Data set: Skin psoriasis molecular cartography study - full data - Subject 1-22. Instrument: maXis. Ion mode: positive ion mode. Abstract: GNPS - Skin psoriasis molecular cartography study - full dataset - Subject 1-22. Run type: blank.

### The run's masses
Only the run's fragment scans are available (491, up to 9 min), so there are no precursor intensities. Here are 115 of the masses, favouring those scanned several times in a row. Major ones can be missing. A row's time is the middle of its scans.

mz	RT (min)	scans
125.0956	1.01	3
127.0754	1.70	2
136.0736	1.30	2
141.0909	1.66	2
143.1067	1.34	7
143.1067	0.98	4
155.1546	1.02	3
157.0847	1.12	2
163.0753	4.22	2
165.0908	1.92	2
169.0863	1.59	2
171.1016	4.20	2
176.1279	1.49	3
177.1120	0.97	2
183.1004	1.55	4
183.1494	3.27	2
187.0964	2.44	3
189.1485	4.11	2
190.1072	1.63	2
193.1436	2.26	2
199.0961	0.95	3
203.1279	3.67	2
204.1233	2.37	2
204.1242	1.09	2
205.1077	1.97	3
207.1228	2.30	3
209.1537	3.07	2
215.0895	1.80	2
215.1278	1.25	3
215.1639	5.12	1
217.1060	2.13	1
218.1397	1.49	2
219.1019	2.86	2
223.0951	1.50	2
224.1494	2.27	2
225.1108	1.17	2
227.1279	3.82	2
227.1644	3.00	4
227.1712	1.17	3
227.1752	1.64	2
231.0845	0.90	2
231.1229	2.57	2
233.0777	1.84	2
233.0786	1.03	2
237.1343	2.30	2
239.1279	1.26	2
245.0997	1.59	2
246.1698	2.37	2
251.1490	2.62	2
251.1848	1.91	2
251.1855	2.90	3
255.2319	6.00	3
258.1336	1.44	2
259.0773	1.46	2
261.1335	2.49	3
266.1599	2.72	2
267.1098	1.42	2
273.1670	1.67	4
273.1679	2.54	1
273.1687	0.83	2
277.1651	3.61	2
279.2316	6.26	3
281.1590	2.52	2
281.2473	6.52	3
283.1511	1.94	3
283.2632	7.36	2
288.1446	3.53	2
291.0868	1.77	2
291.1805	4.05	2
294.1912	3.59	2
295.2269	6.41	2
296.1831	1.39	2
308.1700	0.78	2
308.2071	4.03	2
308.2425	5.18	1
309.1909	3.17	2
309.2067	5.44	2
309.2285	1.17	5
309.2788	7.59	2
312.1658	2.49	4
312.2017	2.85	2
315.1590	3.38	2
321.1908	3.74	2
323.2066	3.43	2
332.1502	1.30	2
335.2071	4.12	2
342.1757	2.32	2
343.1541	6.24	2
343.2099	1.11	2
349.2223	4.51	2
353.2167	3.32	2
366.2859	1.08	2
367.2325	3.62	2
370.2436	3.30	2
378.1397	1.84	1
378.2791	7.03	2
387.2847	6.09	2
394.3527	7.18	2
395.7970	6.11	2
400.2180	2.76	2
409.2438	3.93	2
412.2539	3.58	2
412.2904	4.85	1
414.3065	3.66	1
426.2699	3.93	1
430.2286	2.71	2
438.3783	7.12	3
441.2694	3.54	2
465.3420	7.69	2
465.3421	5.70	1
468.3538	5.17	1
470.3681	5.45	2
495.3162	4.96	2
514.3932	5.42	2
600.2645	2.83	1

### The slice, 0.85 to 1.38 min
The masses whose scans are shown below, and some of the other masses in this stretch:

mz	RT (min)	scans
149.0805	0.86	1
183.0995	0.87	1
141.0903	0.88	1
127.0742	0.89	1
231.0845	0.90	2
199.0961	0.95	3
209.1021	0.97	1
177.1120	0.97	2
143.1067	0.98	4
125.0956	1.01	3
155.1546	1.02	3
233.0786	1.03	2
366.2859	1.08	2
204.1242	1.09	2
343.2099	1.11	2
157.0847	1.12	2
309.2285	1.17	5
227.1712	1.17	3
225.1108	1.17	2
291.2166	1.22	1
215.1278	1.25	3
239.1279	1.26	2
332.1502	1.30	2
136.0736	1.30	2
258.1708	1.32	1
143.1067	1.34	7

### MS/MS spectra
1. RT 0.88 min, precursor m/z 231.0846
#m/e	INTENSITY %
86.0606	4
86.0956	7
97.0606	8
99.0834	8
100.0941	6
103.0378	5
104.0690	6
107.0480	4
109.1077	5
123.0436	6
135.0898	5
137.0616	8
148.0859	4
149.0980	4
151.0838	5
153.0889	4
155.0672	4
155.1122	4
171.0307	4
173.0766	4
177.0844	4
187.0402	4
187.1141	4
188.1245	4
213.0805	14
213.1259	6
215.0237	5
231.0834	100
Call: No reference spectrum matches. No formula scored well. Fragments with one fitting formula: 103.0378 C4H7O3+, 86.0606 C4H8NO+.

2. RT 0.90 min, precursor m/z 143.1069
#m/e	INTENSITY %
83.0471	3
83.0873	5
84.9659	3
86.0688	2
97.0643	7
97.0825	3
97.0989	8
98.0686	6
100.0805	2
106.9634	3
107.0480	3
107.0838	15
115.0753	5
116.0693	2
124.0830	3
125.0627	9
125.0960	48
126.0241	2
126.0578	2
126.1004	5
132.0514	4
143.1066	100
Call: Likely formula C8H14O2 ([M+H]+, ion C8H15O2+). A better scan would help confirm this. Confidence 0.80.
Possible structures for C8H14O2 [M+H]+ (probability): 3-hydroxy-2,2,3-trimethylcyclopentan-1-one, CC1(O)CCC(=O)C1(C)C: 0.13 | CCCC1CCCC(=O)O1: 0.10 | 1,5-dimethyl-6,7-dioxabicyclo[3.2.1]octane, CC12CCCC(C)(C1)OO2: 0.06 | gamma-Octanolactone, CCCCC1CCC(=O)O1: 0.04 | none of these: 0.67
Peak formulas, by exact mass: 97.0643 = C6H9O+ (C2H6O lost) | 115.0753 = C6H11O2+ (C2H4 lost) | 125.0960 = C8H13O+ (H2O lost) | 143.1066 = C8H15O2+ (precursor)

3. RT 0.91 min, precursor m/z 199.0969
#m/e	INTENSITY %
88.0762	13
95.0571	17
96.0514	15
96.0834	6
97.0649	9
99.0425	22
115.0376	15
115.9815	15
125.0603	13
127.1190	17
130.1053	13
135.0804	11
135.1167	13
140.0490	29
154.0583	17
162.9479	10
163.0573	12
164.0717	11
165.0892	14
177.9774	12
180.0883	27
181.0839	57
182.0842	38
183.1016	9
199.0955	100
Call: Ion formula probably C10H15O4+. Some main peaks are unassigned, so the spectrum may be mixed.

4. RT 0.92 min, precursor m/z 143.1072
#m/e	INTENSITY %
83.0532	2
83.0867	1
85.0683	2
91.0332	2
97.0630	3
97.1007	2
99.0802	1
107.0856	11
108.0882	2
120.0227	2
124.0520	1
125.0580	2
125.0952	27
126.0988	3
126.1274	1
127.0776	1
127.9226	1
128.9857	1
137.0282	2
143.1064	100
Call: Likely formula C8H14O2 ([M+H]+, ion C8H15O2+). A better scan would help confirm this. Confidence 0.84.
Possible structures for C8H14O2 [M+H]+ (probability): gamma-Octanolactone, CCCCC1CCC(=O)O1: 0.08 | 3,6-Octanedione, CCC(=O)CCC(=O)CC: 0.03 | 6-methylheptane-2,5-dione, CC(=O)CCC(=O)C(C)C: 0.03 | 3-methylheptane-2,6-dione, CC(=O)CCC(C)C(C)=O: 0.03 | 2,5-Octanedione, CCCC(=O)CCC(C)=O: 0.03 | none of these: 0.80
Peak formulas, by exact mass: 83.0867 = C6H11+ (C2H4O2 lost) | 97.1007 = C7H13+ (CH2O2 lost) | 99.0802 = C6H11O+ (C2H4O lost) | 107.0856 = C8H11+ (2 H2O lost) | 125.0952 = C8H13O+ (H2O lost) | 143.1064 = C8H15O2+ (precursor)

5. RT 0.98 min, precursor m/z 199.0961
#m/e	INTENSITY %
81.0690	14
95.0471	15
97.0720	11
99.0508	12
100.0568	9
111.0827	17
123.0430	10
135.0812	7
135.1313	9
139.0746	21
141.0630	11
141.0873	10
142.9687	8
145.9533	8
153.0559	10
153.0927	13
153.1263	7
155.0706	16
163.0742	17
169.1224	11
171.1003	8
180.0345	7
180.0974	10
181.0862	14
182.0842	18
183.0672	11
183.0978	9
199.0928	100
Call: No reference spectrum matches. No formula scored well. Losses from the precursor: H2O to 181.0862, CO to 171.1003, 2 H2O to 163.0742, C2H4O2 to 139.0746. Fragments with one fitting formula: 135.0812 C9H11O+.

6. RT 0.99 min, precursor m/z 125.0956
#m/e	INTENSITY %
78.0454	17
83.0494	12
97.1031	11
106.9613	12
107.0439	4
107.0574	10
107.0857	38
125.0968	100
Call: Likely formula C8H12O ([M+H]+, ion C8H13O+). Confidence 0.76.
Possible structures for C8H12O [M+H]+ (probability): 2,3-Dimethyl-2-cyclohexen-1-one, CC1=C(C)C(=O)CCC1: 0.27 | 3,4,4-Trimethyl-2-cyclopenten-1-one, CC1=CC(=O)CC1(C)C: 0.05 | 3,5,5-trimethyl-2-cyclopenten-1-one, CC1=CC(=O)C(C)(C)C1: 0.05 | none of these: 0.63
Peak formulas, by exact mass: 78.0454 = C6H6+• | 83.0494 = C5H7O+ (C3H6 lost) | 107.0857 = C8H11+ (H2O lost) | 125.0968 = C8H13O+ (precursor)

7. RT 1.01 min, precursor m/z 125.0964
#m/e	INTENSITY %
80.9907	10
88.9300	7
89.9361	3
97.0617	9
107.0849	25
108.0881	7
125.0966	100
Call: The ion is C8H13O+.

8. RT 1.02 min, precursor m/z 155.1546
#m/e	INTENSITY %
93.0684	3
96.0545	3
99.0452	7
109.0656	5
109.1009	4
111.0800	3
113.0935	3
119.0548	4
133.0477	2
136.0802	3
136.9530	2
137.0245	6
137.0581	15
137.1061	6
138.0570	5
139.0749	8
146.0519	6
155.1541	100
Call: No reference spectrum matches. No formula scored well. Fragments with one fitting formula: 109.1009 C8H13+.

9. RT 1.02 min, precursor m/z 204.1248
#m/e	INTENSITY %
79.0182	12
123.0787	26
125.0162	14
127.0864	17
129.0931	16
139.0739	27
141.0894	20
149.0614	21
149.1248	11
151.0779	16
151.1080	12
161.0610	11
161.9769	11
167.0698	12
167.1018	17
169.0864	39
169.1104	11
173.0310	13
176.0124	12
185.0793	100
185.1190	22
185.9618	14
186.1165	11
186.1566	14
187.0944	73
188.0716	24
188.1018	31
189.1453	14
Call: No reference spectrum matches. No formula scored well. Losses from the precursor: C2H5NO2 to 129.0931.

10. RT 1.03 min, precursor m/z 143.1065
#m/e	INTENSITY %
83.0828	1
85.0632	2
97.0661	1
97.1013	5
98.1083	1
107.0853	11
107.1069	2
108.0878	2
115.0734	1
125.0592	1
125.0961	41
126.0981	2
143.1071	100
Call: Likely formula C8H14O2 ([M+H]+, ion C8H15O2+). A better scan would help confirm this. Confidence 0.92.
Possible structures for C8H14O2 [M+H]+ (probability): gamma-Octanolactone, CCCCC1CCC(=O)O1: 0.09 | 3,6-Octanedione, CCC(=O)CCC(=O)CC: 0.04 | 6-methylheptane-2,5-dione, CC(=O)CCC(=O)C(C)C: 0.03 | 3-methylheptane-2,6-dione, CC(=O)CCC(C)C(C)=O: 0.03 | 2,5-Octanedione, CCCC(=O)CCC(C)=O: 0.03 | none of these: 0.78
Peak formulas, by exact mass: 97.1013 = C7H13+ (CH2O2 lost) | 107.0853 = C8H11+ (2 H2O lost) | 125.0961 = C8H13O+ (H2O lost) | 143.1071 = C8H15O2+ (precursor)

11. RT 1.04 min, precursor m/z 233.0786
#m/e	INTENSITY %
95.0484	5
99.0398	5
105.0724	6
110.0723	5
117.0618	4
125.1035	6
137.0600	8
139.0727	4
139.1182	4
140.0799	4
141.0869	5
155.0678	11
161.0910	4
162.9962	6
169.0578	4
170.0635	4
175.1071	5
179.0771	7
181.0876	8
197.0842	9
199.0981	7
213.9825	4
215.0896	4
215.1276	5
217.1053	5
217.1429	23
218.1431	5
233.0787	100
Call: Ion formula probably C11H14NaO4+.

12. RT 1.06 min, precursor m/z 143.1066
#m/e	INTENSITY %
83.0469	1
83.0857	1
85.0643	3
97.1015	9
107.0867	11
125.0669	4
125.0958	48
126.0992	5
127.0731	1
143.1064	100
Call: Likely formula C8H14O2 ([M+H]+, ion C8H15O2+). Confidence 0.90. Likely class: Lactones. A better scan would help confirm this.
Possible structures for C8H14O2 [M+H]+ (probability): CCCC1CCCC(=O)O1: 0.34 | gamma-Octanolactone, CCCCC1CCC(=O)O1: 0.11 | none of these: 0.55
Peak formulas, by exact mass: 85.0643 = C5H9O+ (C3H6O lost) | 97.1015 = C7H13+ (CH2O2 lost) | 125.0958 = C8H13O+ (H2O lost) | 143.1064 = C8H15O2+ (precursor)

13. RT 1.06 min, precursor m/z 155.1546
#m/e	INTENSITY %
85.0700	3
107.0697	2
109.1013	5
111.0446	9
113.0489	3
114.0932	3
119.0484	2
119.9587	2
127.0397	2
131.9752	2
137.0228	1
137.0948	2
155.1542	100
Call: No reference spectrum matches. No formula scored well. Fragments with one fitting formula: 109.1013 C8H13+.

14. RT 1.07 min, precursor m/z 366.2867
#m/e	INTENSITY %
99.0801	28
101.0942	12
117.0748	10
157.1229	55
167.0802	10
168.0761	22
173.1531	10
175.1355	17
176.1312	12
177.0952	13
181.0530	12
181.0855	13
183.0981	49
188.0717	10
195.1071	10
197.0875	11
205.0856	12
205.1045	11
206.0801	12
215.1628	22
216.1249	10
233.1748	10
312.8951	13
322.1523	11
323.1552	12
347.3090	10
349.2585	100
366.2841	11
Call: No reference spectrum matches. No formula scored well. Losses from the precursor: NH3 to 349.2585. Fragments with one fitting formula: 157.1229 C9H17O2+.

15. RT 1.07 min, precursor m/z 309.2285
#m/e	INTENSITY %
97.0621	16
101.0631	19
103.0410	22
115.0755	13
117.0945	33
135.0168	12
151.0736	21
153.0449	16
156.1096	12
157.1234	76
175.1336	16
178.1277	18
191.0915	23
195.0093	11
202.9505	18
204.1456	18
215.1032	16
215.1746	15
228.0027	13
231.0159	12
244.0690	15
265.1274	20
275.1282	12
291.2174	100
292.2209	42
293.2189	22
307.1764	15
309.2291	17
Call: Ion formula probably C15H33O6+. This spectrum alone may not be enough to confirm it. Some main peaks are unassigned, so the spectrum may be mixed.

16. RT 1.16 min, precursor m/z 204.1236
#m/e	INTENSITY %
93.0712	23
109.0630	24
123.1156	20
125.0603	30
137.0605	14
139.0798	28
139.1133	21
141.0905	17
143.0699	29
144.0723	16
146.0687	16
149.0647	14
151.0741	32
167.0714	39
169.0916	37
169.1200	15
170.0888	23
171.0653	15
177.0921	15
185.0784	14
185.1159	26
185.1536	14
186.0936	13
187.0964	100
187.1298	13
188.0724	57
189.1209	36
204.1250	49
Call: Ion formula probably C9H18NO4+. Some main peaks are unassigned, so the spectrum may be mixed.

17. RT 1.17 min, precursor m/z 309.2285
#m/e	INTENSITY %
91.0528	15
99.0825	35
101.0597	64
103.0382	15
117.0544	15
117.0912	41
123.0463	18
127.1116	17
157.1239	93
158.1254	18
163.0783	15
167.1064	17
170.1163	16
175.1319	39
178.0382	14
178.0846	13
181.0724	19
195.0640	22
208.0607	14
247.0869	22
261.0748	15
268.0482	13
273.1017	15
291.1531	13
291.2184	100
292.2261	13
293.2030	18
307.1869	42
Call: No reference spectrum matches. No formula scored well. Losses from the precursor: H2O to 291.2184. Fragments with one fitting formula: 103.0382 C4H7O3+.

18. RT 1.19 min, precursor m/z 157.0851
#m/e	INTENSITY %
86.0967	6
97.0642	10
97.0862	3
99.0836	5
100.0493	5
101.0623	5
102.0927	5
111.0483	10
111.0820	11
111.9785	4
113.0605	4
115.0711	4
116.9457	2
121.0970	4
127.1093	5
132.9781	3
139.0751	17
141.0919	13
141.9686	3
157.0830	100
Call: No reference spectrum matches. No formula scored well. Losses from the precursor: H2O to 139.0751, C2H4O2 to 97.0642. Fragments with one fitting formula: 141.0919 C8H13O2+, 113.0605 C6H9O2+, 100.0493 C3H6N3O+.

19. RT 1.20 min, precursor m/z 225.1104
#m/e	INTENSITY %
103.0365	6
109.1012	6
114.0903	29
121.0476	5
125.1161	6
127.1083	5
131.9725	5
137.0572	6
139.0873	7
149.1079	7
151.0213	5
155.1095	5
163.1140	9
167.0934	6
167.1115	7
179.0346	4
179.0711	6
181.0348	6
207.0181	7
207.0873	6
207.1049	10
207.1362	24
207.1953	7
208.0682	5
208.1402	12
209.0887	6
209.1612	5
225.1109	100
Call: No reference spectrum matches. No formula scored well. Fragments with one fitting formula: 109.1012 C8H13+.

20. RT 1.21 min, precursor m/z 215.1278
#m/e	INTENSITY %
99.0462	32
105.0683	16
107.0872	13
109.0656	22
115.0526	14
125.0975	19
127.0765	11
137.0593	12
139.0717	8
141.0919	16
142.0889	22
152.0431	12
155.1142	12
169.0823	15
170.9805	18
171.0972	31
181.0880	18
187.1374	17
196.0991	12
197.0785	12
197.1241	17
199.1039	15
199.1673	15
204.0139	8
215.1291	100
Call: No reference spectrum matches. No formula scored well. Fragments with one fitting formula: 141.0919 C8H13O2+, 127.0765 C7H11O2+, 109.0656 C7H9O+.

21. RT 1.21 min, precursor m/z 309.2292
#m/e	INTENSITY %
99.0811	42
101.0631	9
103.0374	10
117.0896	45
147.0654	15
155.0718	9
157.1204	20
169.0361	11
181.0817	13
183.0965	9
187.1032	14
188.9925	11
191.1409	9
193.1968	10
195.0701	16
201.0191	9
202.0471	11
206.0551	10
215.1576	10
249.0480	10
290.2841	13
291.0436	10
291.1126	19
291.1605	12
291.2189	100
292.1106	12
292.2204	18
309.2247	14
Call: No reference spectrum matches. Candidate ion formulas, none certain: C16H29N4O2+ 0.37. Losses from the precursor: H2O to 291.2189. Fragments with one fitting formula: 99.0811 C6H11O+.

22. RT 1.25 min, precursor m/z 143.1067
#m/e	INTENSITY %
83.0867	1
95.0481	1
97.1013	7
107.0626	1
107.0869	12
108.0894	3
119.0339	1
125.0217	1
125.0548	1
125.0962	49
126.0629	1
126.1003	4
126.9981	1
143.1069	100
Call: Likely formula C8H14O2 ([M+H]+, ion C8H15O2+). A better scan would help confirm this. Confidence 0.92.
Possible structures for C8H14O2 [M+H]+ (probability): gamma-Octanolactone, CCCCC1CCC(=O)O1: 0.09 | 3,6-Octanedione, CCC(=O)CCC(=O)CC: 0.04 | 6-methylheptane-2,5-dione, CC(=O)CCC(=O)C(C)C: 0.03 | 3-methylheptane-2,6-dione, CC(=O)CCC(C)C(C)=O: 0.03 | 2,5-Octanedione, CCCC(=O)CCC(C)=O: 0.03 | none of these: 0.78
Peak formulas, by exact mass: 97.1013 = C7H13+ (CH2O2 lost) | 125.0962 = C8H13O+ (H2O lost) | 143.1069 = C8H15O2+ (precursor)

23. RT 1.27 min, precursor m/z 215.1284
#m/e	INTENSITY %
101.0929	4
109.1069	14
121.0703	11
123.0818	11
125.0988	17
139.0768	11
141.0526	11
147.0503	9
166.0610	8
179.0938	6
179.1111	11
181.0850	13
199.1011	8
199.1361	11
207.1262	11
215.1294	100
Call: Ion formula probably C11H19O4+. This spectrum alone may not be enough to confirm it.

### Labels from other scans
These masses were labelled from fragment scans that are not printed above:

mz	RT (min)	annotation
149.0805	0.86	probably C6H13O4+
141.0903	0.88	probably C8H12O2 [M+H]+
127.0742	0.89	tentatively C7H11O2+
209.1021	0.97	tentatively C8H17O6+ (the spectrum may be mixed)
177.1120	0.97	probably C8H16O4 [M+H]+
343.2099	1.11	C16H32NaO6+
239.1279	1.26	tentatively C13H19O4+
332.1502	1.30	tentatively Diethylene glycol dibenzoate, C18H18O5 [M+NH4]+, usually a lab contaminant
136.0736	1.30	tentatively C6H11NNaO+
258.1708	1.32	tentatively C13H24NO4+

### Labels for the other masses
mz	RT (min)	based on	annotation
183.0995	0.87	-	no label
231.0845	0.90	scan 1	no label
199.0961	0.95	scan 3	tentatively C10H15O4+ (the spectrum may be mixed)
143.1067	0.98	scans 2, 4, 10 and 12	probably C8H14O2 [M+H]+
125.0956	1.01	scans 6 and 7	probably C8H12O [M+H]+
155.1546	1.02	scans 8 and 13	no label
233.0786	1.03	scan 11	tentatively C11H14NaO4+
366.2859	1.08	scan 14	no label
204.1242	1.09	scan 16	tentatively C9H18NO4+ (the spectrum may be mixed)
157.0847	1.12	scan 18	no label
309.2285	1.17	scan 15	tentatively C15H33O6+ (the spectrum may be mixed)
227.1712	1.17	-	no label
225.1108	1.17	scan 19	no label
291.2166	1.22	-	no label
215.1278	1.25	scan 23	tentatively C11H19O4+
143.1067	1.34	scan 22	probably C8H14O2 [M+H]+